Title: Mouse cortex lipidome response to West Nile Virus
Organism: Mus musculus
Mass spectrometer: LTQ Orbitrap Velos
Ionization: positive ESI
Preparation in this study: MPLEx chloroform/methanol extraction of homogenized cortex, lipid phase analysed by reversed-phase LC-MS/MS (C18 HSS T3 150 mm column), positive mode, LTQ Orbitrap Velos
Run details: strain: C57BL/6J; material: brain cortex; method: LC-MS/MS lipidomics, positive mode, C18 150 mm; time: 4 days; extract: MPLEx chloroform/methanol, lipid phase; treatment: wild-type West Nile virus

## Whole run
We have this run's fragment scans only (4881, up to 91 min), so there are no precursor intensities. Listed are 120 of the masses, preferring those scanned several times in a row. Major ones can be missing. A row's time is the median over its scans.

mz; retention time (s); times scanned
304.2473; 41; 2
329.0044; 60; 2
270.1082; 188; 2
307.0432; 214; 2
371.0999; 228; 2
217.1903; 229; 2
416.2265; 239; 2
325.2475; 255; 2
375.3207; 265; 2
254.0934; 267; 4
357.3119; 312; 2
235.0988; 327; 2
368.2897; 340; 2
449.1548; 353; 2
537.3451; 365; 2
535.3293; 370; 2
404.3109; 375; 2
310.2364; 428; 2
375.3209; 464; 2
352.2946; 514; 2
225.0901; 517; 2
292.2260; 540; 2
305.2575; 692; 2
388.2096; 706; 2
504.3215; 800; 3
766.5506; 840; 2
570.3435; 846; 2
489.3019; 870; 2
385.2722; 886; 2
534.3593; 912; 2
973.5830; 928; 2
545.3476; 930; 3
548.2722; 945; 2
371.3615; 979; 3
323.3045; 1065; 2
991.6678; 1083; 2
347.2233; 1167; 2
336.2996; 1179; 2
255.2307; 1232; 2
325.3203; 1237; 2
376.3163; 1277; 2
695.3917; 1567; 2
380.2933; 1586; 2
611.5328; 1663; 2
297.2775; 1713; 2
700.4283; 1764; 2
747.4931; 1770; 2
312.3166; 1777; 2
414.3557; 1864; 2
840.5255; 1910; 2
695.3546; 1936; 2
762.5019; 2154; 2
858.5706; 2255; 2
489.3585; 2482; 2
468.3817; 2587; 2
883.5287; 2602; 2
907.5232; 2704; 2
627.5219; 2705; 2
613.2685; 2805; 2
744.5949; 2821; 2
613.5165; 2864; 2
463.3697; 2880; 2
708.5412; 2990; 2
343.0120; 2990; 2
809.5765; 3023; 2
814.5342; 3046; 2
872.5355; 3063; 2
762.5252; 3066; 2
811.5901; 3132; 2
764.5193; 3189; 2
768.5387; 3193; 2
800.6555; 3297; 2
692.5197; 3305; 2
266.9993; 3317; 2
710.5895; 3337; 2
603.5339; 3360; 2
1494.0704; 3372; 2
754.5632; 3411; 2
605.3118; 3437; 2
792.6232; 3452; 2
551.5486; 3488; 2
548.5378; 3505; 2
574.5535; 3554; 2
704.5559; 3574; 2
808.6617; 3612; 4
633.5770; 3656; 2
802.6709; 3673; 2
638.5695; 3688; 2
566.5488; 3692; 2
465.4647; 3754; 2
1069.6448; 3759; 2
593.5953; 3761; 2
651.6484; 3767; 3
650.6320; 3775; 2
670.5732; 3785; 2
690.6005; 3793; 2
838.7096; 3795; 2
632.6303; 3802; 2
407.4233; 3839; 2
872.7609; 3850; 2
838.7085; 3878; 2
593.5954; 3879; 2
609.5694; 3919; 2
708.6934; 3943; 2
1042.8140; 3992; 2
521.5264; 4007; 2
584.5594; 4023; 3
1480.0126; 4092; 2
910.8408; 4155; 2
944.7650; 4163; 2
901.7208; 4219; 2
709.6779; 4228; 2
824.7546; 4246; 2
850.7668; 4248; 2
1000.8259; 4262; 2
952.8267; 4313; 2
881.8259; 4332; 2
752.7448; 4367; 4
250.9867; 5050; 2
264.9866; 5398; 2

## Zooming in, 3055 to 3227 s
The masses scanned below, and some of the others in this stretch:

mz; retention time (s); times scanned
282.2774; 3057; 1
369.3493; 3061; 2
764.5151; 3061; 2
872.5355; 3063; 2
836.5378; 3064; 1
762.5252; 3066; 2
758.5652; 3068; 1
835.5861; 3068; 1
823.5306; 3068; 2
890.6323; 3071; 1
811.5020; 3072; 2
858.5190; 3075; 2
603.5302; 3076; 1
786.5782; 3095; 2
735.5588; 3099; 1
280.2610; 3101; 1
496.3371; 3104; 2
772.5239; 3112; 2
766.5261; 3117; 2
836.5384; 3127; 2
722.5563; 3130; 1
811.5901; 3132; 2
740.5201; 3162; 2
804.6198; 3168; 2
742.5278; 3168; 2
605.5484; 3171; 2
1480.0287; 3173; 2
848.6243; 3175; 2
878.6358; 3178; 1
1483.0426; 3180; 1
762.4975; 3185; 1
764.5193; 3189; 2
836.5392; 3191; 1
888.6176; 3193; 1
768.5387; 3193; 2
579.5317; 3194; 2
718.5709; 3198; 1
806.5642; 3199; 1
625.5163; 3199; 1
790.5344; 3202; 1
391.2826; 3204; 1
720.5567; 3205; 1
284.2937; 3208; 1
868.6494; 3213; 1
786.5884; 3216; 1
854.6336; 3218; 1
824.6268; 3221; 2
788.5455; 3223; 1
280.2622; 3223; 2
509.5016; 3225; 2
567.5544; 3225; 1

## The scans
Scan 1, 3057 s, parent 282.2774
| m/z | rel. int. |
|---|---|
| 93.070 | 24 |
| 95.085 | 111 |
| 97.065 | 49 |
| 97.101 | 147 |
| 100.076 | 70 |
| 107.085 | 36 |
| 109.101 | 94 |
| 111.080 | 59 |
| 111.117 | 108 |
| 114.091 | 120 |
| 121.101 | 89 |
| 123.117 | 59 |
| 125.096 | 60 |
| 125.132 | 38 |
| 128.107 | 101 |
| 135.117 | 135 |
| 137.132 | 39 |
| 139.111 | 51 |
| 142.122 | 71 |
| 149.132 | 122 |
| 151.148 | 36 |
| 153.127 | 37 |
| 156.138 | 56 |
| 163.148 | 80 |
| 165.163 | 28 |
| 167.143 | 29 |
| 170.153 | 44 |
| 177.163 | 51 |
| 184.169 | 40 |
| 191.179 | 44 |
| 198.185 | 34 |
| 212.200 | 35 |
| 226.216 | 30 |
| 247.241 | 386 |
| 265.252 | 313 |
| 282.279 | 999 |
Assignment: Tentatively the lipid FA 18:1 amide (C18H35NO, [M+H]+). (p = 0.50).
Peak assignments: 282.279 = C18H36NO+ precursor; 265.252 = C18H33O+ loss of NH3; 247.241 = C18H31+ loss of H2O + NH3; 226.216 = C14H28NO+ loss of C4H8; 212.200 = C13H26NO+ loss of C5H10; 198.185 = C12H24NO+ loss of C6H12; 184.169 = C11H22NO+ loss of C7H14; 170.153 = C10H20NO+; 167.143 = C11H19O+; 165.163 = C12H21+; 156.138 = C9H18NO+; 153.127 = C10H17O+; 151.148 = C11H19+; 149.132 = C11H17+; 142.122 = C8H16NO+; 139.111 = C9H15O+; 137.132 = C10H17+; 135.117 = C10H15+; 128.107 = C7H14NO+; 125.132 = C9H17+; 125.096 = C8H13O+; 123.117 = C9H15+; 121.101 = C9H13+; 114.091 = C6H12NO+; 111.117 = C8H15+; 111.080 = C7H11O+; 109.101 = C8H13+; 107.085 = C8H11+; 100.076 = C5H10NO+; 97.101 = C7H13+; 97.065 = C6H9O+; 95.085 = C7H11+; 93.070 = C7H9+

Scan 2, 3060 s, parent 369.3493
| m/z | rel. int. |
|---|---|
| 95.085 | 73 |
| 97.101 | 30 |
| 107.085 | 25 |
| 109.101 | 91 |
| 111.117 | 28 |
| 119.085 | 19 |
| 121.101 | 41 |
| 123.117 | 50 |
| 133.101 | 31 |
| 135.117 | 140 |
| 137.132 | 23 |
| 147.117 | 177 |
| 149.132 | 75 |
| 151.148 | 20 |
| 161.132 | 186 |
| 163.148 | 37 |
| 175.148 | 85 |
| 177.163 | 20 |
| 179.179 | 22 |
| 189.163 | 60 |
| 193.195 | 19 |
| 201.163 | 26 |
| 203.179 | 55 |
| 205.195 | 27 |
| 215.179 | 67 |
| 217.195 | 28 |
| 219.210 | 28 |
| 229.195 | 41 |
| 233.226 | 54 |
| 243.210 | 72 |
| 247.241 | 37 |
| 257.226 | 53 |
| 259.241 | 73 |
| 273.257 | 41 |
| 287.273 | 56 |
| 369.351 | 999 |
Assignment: The ion is C27H45+. (p = 1.00). Class: Steroids and steroid derivatives.
Peak assignments: 369.351 = C27H45+ precursor; 287.273 = C21H35+ loss of C6H10; 273.257 = C20H33+ loss of C7H12; 259.241 = C19H31+; 257.226 = C19H29+; 247.241 = C18H31+; 243.210 = C18H27+; 233.226 = C17H29+; 229.195 = C17H25+; 219.210 = C16H27+; 217.195 = C16H25+; 215.179 = C16H23+; 205.195 = C15H25+; 203.179 = C15H23+; 201.163 = C15H21+; 193.195 = C14H25+; 189.163 = C14H21+; 179.179 = C13H23+; 177.163 = C13H21+; 175.148 = C13H19+; 163.148 = C12H19+; 161.132 = C12H17+; 151.148 = C11H19+; 149.132 = C11H17+; 147.117 = C11H15+; 137.132 = C10H17+; 135.117 = C10H15+; 133.101 = C10H13+; 123.117 = C9H15+; 121.101 = C9H13+; 119.085 = C9H11+; 111.117 = C8H15+; 109.101 = C8H13+; 107.085 = C8H11+; 97.101 = C7H13+; 95.085 = C7H11+

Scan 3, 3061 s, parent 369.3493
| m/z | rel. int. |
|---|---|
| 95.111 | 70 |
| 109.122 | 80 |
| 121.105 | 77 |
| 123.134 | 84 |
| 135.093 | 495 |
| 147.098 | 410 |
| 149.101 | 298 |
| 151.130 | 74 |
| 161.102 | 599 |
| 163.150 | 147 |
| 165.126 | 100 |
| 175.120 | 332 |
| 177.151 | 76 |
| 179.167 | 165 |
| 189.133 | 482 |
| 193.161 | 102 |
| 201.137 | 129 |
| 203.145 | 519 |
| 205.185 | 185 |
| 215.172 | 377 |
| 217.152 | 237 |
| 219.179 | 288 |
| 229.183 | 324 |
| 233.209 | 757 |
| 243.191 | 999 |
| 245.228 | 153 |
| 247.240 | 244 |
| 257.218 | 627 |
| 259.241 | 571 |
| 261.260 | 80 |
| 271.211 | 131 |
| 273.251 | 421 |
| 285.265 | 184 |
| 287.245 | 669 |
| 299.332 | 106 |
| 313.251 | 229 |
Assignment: The ion is C27H45+. This scan alone may not settle the call. Some main peaks are unassigned, so the spectrum may be mixed.

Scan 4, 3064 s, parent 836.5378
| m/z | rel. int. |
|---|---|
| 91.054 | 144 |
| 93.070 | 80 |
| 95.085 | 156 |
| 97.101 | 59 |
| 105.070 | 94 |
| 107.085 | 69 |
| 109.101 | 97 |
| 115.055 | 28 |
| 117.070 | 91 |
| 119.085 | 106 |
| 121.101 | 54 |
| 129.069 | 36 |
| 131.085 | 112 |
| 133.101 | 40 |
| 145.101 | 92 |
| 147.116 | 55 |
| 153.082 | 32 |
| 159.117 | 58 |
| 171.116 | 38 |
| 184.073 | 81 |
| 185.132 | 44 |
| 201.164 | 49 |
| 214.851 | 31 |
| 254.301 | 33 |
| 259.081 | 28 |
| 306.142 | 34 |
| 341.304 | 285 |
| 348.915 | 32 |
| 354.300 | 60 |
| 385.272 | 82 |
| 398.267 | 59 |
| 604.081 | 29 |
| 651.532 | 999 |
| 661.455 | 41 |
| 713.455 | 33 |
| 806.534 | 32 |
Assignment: Lipid: PS 40:6 (C46H78NO10P, [M+H]+).
Peak assignments: 354.300 = C21H40NO3+; 341.304 = C21H41O3+; 201.164 = C15H21+; 185.132 = C14H17+; 159.117 = C12H15+; 147.116 = C11H15+; 145.101 = C11H13+; 131.085 = C10H11+; 121.101 = C9H13+; 119.085 = C9H11+; 117.070 = C9H9+; 109.101 = C8H13+; 107.085 = C8H11+; 105.070 = C8H9+; 97.101 = C7H13+; 95.085 = C7H11+; 93.070 = C7H9+; 91.054 = C7H7+

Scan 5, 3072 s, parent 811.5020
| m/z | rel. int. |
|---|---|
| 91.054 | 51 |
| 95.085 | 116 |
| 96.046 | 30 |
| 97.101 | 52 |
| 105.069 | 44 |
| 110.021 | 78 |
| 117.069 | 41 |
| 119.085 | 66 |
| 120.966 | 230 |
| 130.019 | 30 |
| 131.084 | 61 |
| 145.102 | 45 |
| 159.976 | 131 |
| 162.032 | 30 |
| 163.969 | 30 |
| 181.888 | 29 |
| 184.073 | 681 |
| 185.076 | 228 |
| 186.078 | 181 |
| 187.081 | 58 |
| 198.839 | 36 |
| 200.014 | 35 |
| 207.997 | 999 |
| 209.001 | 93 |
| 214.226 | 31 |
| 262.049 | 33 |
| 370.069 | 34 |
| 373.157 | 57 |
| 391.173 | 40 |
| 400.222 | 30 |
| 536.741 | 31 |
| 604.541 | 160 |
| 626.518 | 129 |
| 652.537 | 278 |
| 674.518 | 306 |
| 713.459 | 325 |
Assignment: Fragments with one fitting formula: 119.085 C9H11+, 97.101 C7H13+, 95.085 C7H11+, 91.054 C7H7+.

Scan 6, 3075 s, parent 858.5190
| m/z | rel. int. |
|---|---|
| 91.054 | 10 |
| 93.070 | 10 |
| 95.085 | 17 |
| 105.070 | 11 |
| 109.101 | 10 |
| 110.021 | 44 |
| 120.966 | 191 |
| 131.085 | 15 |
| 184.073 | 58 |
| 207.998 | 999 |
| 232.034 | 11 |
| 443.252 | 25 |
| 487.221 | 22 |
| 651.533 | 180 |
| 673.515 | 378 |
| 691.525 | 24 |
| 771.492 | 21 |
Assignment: Ion C46H78NNaO10P+, likely [M+Na]+ of C46H78NO10P; structure open. (p = 0.98). Class: Glycerophospholipids.
Peak assignments: 207.998 = C3H8NNaO6P+; 110.021 = C3H5NNaO2+

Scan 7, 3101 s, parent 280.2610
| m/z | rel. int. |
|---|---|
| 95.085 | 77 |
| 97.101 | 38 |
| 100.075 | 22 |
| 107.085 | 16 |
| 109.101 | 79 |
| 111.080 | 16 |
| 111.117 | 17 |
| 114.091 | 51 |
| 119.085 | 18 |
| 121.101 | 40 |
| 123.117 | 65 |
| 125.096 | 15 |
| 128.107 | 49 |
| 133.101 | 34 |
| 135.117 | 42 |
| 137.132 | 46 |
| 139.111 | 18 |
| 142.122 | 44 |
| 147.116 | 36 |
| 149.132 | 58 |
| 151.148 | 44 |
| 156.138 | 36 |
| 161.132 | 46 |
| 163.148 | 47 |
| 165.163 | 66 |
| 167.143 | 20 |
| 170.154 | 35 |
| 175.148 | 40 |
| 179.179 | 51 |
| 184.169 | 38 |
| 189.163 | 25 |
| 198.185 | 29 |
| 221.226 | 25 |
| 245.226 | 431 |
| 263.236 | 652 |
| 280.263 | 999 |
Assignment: The ion is C18H34NO+. (p = 1.00). Class: Fatty Acyls.
Peak assignments: 280.263 = C18H34NO+ precursor; 263.236 = C18H31O+ loss of NH3; 245.226 = C18H29+ loss of H2O + NH3; 198.185 = C12H24NO+ loss of C6H10; 184.169 = C11H22NO+ loss of C7H12; 179.179 = C13H23+; 170.154 = C10H20NO+; 165.163 = C12H21+; 163.148 = C12H19+; 156.138 = C9H18NO+; 151.148 = C11H19+; 149.132 = C11H17+; 147.116 = C11H15+; 142.122 = C8H16NO+; 137.132 = C10H17+; 135.117 = C10H15+; 133.101 = C10H13+; 128.107 = C7H14NO+; 123.117 = C9H15+; 121.101 = C9H13+; 114.091 = C6H12NO+; 109.101 = C8H13+; 97.101 = C7H13+; 95.085 = C7H11+

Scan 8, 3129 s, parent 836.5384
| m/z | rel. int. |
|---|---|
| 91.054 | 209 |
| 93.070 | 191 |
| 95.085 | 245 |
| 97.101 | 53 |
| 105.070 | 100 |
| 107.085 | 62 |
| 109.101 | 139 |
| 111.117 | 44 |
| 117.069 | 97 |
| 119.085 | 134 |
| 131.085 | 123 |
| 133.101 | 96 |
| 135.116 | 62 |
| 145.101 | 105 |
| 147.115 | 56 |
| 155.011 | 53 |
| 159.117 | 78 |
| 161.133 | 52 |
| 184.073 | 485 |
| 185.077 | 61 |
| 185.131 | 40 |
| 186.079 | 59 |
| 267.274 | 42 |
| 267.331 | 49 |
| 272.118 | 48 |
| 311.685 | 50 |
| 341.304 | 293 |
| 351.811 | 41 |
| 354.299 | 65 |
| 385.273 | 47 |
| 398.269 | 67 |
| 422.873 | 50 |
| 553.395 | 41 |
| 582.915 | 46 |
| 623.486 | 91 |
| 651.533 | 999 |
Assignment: Lipid: PS 40:6 (C46H78NO10P, [M+H]+).
Peak assignments: 623.486 = C37H67O7+; 398.269 = C25H36NO3+; 385.273 = C25H37O3+; 354.299 = C21H40NO3+; 341.304 = C21H41O3+; 159.117 = C12H15+; 155.011 = C3H8O5P+; 145.101 = C11H13+; 135.116 = C10H15+; 133.101 = C10H13+; 131.085 = C10H11+; 119.085 = C9H11+; 117.069 = C9H9+; 111.117 = C8H15+; 109.101 = C8H13+; 107.085 = C8H11+; 105.070 = C8H9+; 97.101 = C7H13+; 95.085 = C7H11+; 93.070 = C7H9+; 91.054 = C7H7+

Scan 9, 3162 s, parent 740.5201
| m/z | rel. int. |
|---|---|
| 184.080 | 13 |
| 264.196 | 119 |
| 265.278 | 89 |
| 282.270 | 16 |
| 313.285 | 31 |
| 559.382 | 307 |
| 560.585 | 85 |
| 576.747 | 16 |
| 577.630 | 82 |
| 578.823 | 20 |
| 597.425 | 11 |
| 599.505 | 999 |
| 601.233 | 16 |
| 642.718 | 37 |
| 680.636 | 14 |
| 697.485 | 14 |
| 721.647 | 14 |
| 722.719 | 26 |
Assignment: Lipid: PE 36:4 (C41H74NO8P, [M+H]+).
Peak assignments: 599.505 = C39H67O4+; 264.196 = C16H26NO2+

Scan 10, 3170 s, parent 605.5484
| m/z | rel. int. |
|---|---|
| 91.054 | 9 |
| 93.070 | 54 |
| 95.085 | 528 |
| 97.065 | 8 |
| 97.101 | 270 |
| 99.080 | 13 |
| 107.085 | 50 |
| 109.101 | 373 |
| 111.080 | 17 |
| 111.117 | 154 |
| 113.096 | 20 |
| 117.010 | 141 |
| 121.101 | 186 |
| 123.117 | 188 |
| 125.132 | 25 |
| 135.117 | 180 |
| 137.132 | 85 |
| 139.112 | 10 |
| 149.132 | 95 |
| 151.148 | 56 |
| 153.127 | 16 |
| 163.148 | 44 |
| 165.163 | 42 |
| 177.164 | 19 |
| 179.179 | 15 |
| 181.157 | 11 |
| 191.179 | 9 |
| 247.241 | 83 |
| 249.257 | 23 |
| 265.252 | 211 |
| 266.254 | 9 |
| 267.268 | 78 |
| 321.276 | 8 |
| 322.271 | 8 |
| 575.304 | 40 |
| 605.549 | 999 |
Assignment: The ion is C39H73O4+. (p = 1.00). Class: Glycerolipids.
Peak assignments: 605.549 = C39H73O4+ precursor; 267.268 = C18H35O+; 265.252 = C18H33O+; 249.257 = C18H33+; 247.241 = C18H31+; 165.163 = C12H21+; 163.148 = C12H19+; 151.148 = C11H19+; 149.132 = C11H17+; 137.132 = C10H17+; 135.117 = C10H15+; 125.132 = C9H17+; 123.117 = C9H15+; 121.101 = C9H13+; 111.117 = C8H15+; 109.101 = C8H13+; 107.085 = C8H11+; 97.101 = C7H13+; 95.085 = C7H11+; 93.070 = C7H9+

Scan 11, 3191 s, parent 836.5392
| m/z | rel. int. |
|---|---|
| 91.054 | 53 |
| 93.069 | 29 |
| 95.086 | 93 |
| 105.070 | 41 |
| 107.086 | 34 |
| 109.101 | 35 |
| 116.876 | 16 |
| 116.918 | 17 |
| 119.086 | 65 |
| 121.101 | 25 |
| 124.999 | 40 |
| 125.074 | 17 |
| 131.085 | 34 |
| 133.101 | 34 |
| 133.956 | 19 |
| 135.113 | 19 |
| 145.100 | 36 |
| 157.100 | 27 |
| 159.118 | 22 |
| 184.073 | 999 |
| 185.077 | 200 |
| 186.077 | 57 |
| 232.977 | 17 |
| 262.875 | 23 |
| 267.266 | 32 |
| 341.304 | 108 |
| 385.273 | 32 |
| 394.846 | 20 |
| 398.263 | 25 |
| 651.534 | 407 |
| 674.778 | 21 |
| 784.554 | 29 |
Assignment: phosphatidylserine; PS 40:6; C46H78NO10P; [M+H]+.
Peak assignments: 341.304 = C21H41O3+; 119.086 = C9H11+; 105.070 = C8H9+; 95.086 = C7H11+; 91.054 = C7H7+

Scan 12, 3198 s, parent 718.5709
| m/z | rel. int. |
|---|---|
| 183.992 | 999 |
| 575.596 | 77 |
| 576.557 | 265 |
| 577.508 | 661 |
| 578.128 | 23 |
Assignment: Best ion formula, uncertain: C40H81NO7P+. (p = 0.82). Class: Glycerophospholipids. This scan alone may not settle the call.
Peak assignments: 183.992 = C7H5O4P+•

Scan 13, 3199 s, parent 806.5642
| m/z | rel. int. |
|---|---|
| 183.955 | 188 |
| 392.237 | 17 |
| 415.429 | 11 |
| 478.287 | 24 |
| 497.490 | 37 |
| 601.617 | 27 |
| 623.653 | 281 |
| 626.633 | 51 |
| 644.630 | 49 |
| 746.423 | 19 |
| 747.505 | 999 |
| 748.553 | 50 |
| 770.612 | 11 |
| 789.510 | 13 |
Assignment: Best ion formula, uncertain: C46H81NO8P+. This scan alone may not settle the call. Some main peaks are unassigned, so the spectrum may be mixed.

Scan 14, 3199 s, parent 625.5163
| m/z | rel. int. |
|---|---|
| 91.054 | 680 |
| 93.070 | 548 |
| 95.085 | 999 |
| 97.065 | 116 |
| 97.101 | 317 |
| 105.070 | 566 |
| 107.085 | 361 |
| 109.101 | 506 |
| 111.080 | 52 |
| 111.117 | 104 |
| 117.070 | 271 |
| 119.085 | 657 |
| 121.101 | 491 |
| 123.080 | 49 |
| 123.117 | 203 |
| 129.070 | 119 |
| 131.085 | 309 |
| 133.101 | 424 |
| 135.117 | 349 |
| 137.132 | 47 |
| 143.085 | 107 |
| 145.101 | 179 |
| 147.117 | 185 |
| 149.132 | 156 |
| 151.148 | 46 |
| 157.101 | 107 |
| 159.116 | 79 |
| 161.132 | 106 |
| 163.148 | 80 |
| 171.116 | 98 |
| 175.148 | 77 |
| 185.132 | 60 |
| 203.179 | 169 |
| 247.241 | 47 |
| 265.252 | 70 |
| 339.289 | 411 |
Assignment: Ion C41H69O4+, likely [M+H-H2O]+ of C41H70O5; structure open. (p = 0.98). Class: Glycerolipids.
Peak assignments: 339.289 = C21H39O3+; 265.252 = C18H33O+; 247.241 = C18H31+; 203.179 = C15H23+; 185.132 = C14H17+; 175.148 = C13H19+; 171.116 = C13H15+; 163.148 = C12H19+; 161.132 = C12H17+; 159.116 = C12H15+; 157.101 = C12H13+; 151.148 = C11H19+; 149.132 = C11H17+; 147.117 = C11H15+; 145.101 = C11H13+; 143.085 = C11H11+; 137.132 = C10H17+; 135.117 = C10H15+; 133.101 = C10H13+; 131.085 = C10H11+; 129.070 = C10H9+; 123.117 = C9H15+; 123.080 = C8H11O+; 121.101 = C9H13+; 119.085 = C9H11+; 117.070 = C9H9+; 111.117 = C8H15+; 111.080 = C7H11O+; 109.101 = C8H13+; 107.085 = C8H11+; 105.070 = C8H9+; 97.101 = C7H13+; 97.065 = C6H9O+; 95.085 = C7H11+; 93.070 = C7H9+; 91.054 = C7H7+

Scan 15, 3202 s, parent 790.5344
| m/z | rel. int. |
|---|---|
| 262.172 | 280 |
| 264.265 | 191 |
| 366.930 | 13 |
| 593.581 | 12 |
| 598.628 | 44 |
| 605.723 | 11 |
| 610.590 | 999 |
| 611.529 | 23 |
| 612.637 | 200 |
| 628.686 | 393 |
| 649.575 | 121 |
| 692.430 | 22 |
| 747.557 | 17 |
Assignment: Best ion formula, uncertain: C45H77NO8P+.
Peak assignments: 610.590 = C42H76NO+

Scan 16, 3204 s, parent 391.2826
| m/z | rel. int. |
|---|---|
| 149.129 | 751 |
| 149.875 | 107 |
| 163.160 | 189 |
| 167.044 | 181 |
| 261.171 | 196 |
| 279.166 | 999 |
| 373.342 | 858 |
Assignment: The ion is C24H39O4+. This scan alone may not settle the call. Some main peaks are unassigned, so the spectrum may be mixed.

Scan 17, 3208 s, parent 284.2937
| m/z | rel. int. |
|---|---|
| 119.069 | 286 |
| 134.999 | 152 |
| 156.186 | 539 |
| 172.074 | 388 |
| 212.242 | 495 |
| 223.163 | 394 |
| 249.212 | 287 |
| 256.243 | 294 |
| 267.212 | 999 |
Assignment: The ion is C18H38NO+. Some main peaks are unassigned, so the spectrum may be mixed.

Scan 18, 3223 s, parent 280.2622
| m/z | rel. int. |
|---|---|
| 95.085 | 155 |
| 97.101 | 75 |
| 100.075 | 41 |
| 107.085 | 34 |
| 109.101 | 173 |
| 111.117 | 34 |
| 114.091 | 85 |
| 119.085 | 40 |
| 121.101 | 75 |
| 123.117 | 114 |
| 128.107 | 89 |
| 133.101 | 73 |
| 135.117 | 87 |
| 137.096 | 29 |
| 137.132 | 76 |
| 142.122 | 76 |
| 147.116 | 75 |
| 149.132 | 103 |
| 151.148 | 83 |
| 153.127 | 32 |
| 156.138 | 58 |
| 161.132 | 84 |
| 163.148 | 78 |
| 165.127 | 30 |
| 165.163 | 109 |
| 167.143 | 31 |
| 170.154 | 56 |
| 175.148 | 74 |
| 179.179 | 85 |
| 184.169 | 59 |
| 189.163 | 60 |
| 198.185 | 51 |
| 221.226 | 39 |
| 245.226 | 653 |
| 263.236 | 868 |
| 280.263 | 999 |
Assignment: Likely the lipid FA 18:2 amide (C18H33NO, [M+H]+). (p = 0.73).
Peak assignments: 280.263 = C18H34NO+ precursor; 263.236 = C18H31O+ loss of NH3; 245.226 = C18H29+ loss of H2O + NH3; 221.226 = C16H29+ loss of C2H5NO; 198.185 = C12H24NO+ loss of C6H10; 184.169 = C11H22NO+ loss of C7H12; 179.179 = C13H23+; 170.154 = C10H20NO+; 165.163 = C12H21+; 163.148 = C12H19+; 156.138 = C9H18NO+; 151.148 = C11H19+; 149.132 = C11H17+; 147.116 = C11H15+; 142.122 = C8H16NO+; 137.132 = C10H17+; 135.117 = C10H15+; 133.101 = C10H13+; 128.107 = C7H14NO+; 123.117 = C9H15+; 121.101 = C9H13+; 119.085 = C9H11+; 114.091 = C6H12NO+; 109.101 = C8H13+; 100.075 = C5H10NO+; 97.101 = C7H13+; 95.085 = C7H11+

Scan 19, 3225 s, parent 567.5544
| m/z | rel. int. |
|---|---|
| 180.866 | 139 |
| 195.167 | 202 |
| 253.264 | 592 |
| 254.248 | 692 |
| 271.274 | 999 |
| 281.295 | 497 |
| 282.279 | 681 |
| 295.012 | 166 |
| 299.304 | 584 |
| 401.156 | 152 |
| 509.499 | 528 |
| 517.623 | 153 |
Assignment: Formula candidates: C34H71N4O2+, score 0.31.

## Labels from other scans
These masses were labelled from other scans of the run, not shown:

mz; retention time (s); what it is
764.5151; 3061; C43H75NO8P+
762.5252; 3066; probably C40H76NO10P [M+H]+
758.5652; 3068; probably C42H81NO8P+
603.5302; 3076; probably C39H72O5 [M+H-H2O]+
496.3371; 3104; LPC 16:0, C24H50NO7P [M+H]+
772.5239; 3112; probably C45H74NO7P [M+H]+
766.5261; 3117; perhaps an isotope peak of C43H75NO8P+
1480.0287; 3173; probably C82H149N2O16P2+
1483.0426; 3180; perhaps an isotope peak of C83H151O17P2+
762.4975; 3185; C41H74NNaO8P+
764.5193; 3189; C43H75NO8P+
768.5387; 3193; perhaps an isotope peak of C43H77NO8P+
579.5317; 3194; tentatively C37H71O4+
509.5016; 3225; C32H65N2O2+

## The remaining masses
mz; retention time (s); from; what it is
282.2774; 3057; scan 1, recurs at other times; tentatively FA 18:1 amide, C18H35NO [M+H]+, usually a lab contaminant (perhaps background, or a peak's tail)
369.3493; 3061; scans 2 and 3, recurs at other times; C27H45+ (perhaps background, or a peak's tail)
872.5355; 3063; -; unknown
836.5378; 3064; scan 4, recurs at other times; PS 40:6, C46H78NO10P [M+H]+ (perhaps background, or a peak's tail)
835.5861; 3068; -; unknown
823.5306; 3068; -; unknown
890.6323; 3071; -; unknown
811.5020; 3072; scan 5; unknown
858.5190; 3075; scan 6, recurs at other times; probably C46H78NO10P [M+Na]+ (perhaps background, or a peak's tail)
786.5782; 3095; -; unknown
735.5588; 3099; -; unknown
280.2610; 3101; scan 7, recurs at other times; C18H34NO+ (perhaps background, or a peak's tail)
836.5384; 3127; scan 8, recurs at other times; PS 40:6, C46H78NO10P [M+H]+ (perhaps background, or a peak's tail)
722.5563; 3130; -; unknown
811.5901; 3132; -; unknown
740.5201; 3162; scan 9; PE 36:4, C41H74NO8P [M+H]+
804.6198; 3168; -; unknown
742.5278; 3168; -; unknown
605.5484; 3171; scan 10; C39H73O4+
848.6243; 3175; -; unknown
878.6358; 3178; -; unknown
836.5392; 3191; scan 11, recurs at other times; PS 40:6, C46H78NO10P [M+H]+ (perhaps background, or a peak's tail)
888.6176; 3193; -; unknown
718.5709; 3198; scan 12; tentatively C40H81NO7P+
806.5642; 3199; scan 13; tentatively C46H81NO8P+ (the spectrum may be mixed)
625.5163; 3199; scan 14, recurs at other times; probably C41H70O5 [M+H-H2O]+ (perhaps background, or a peak's tail)
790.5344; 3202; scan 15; tentatively C45H77NO8P+
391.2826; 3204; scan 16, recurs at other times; probably C24H39O4+ (the spectrum may be mixed) (perhaps background, or a peak's tail)
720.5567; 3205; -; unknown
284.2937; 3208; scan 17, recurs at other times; probably C18H38NO+ (the spectrum may be mixed) (perhaps background, or a peak's tail)
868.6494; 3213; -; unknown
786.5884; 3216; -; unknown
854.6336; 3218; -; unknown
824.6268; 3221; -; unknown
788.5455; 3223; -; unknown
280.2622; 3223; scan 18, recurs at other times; likely FA 18:2 amide, C18H33NO [M+H]+ (perhaps background, or a peak's tail)
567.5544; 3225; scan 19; unknown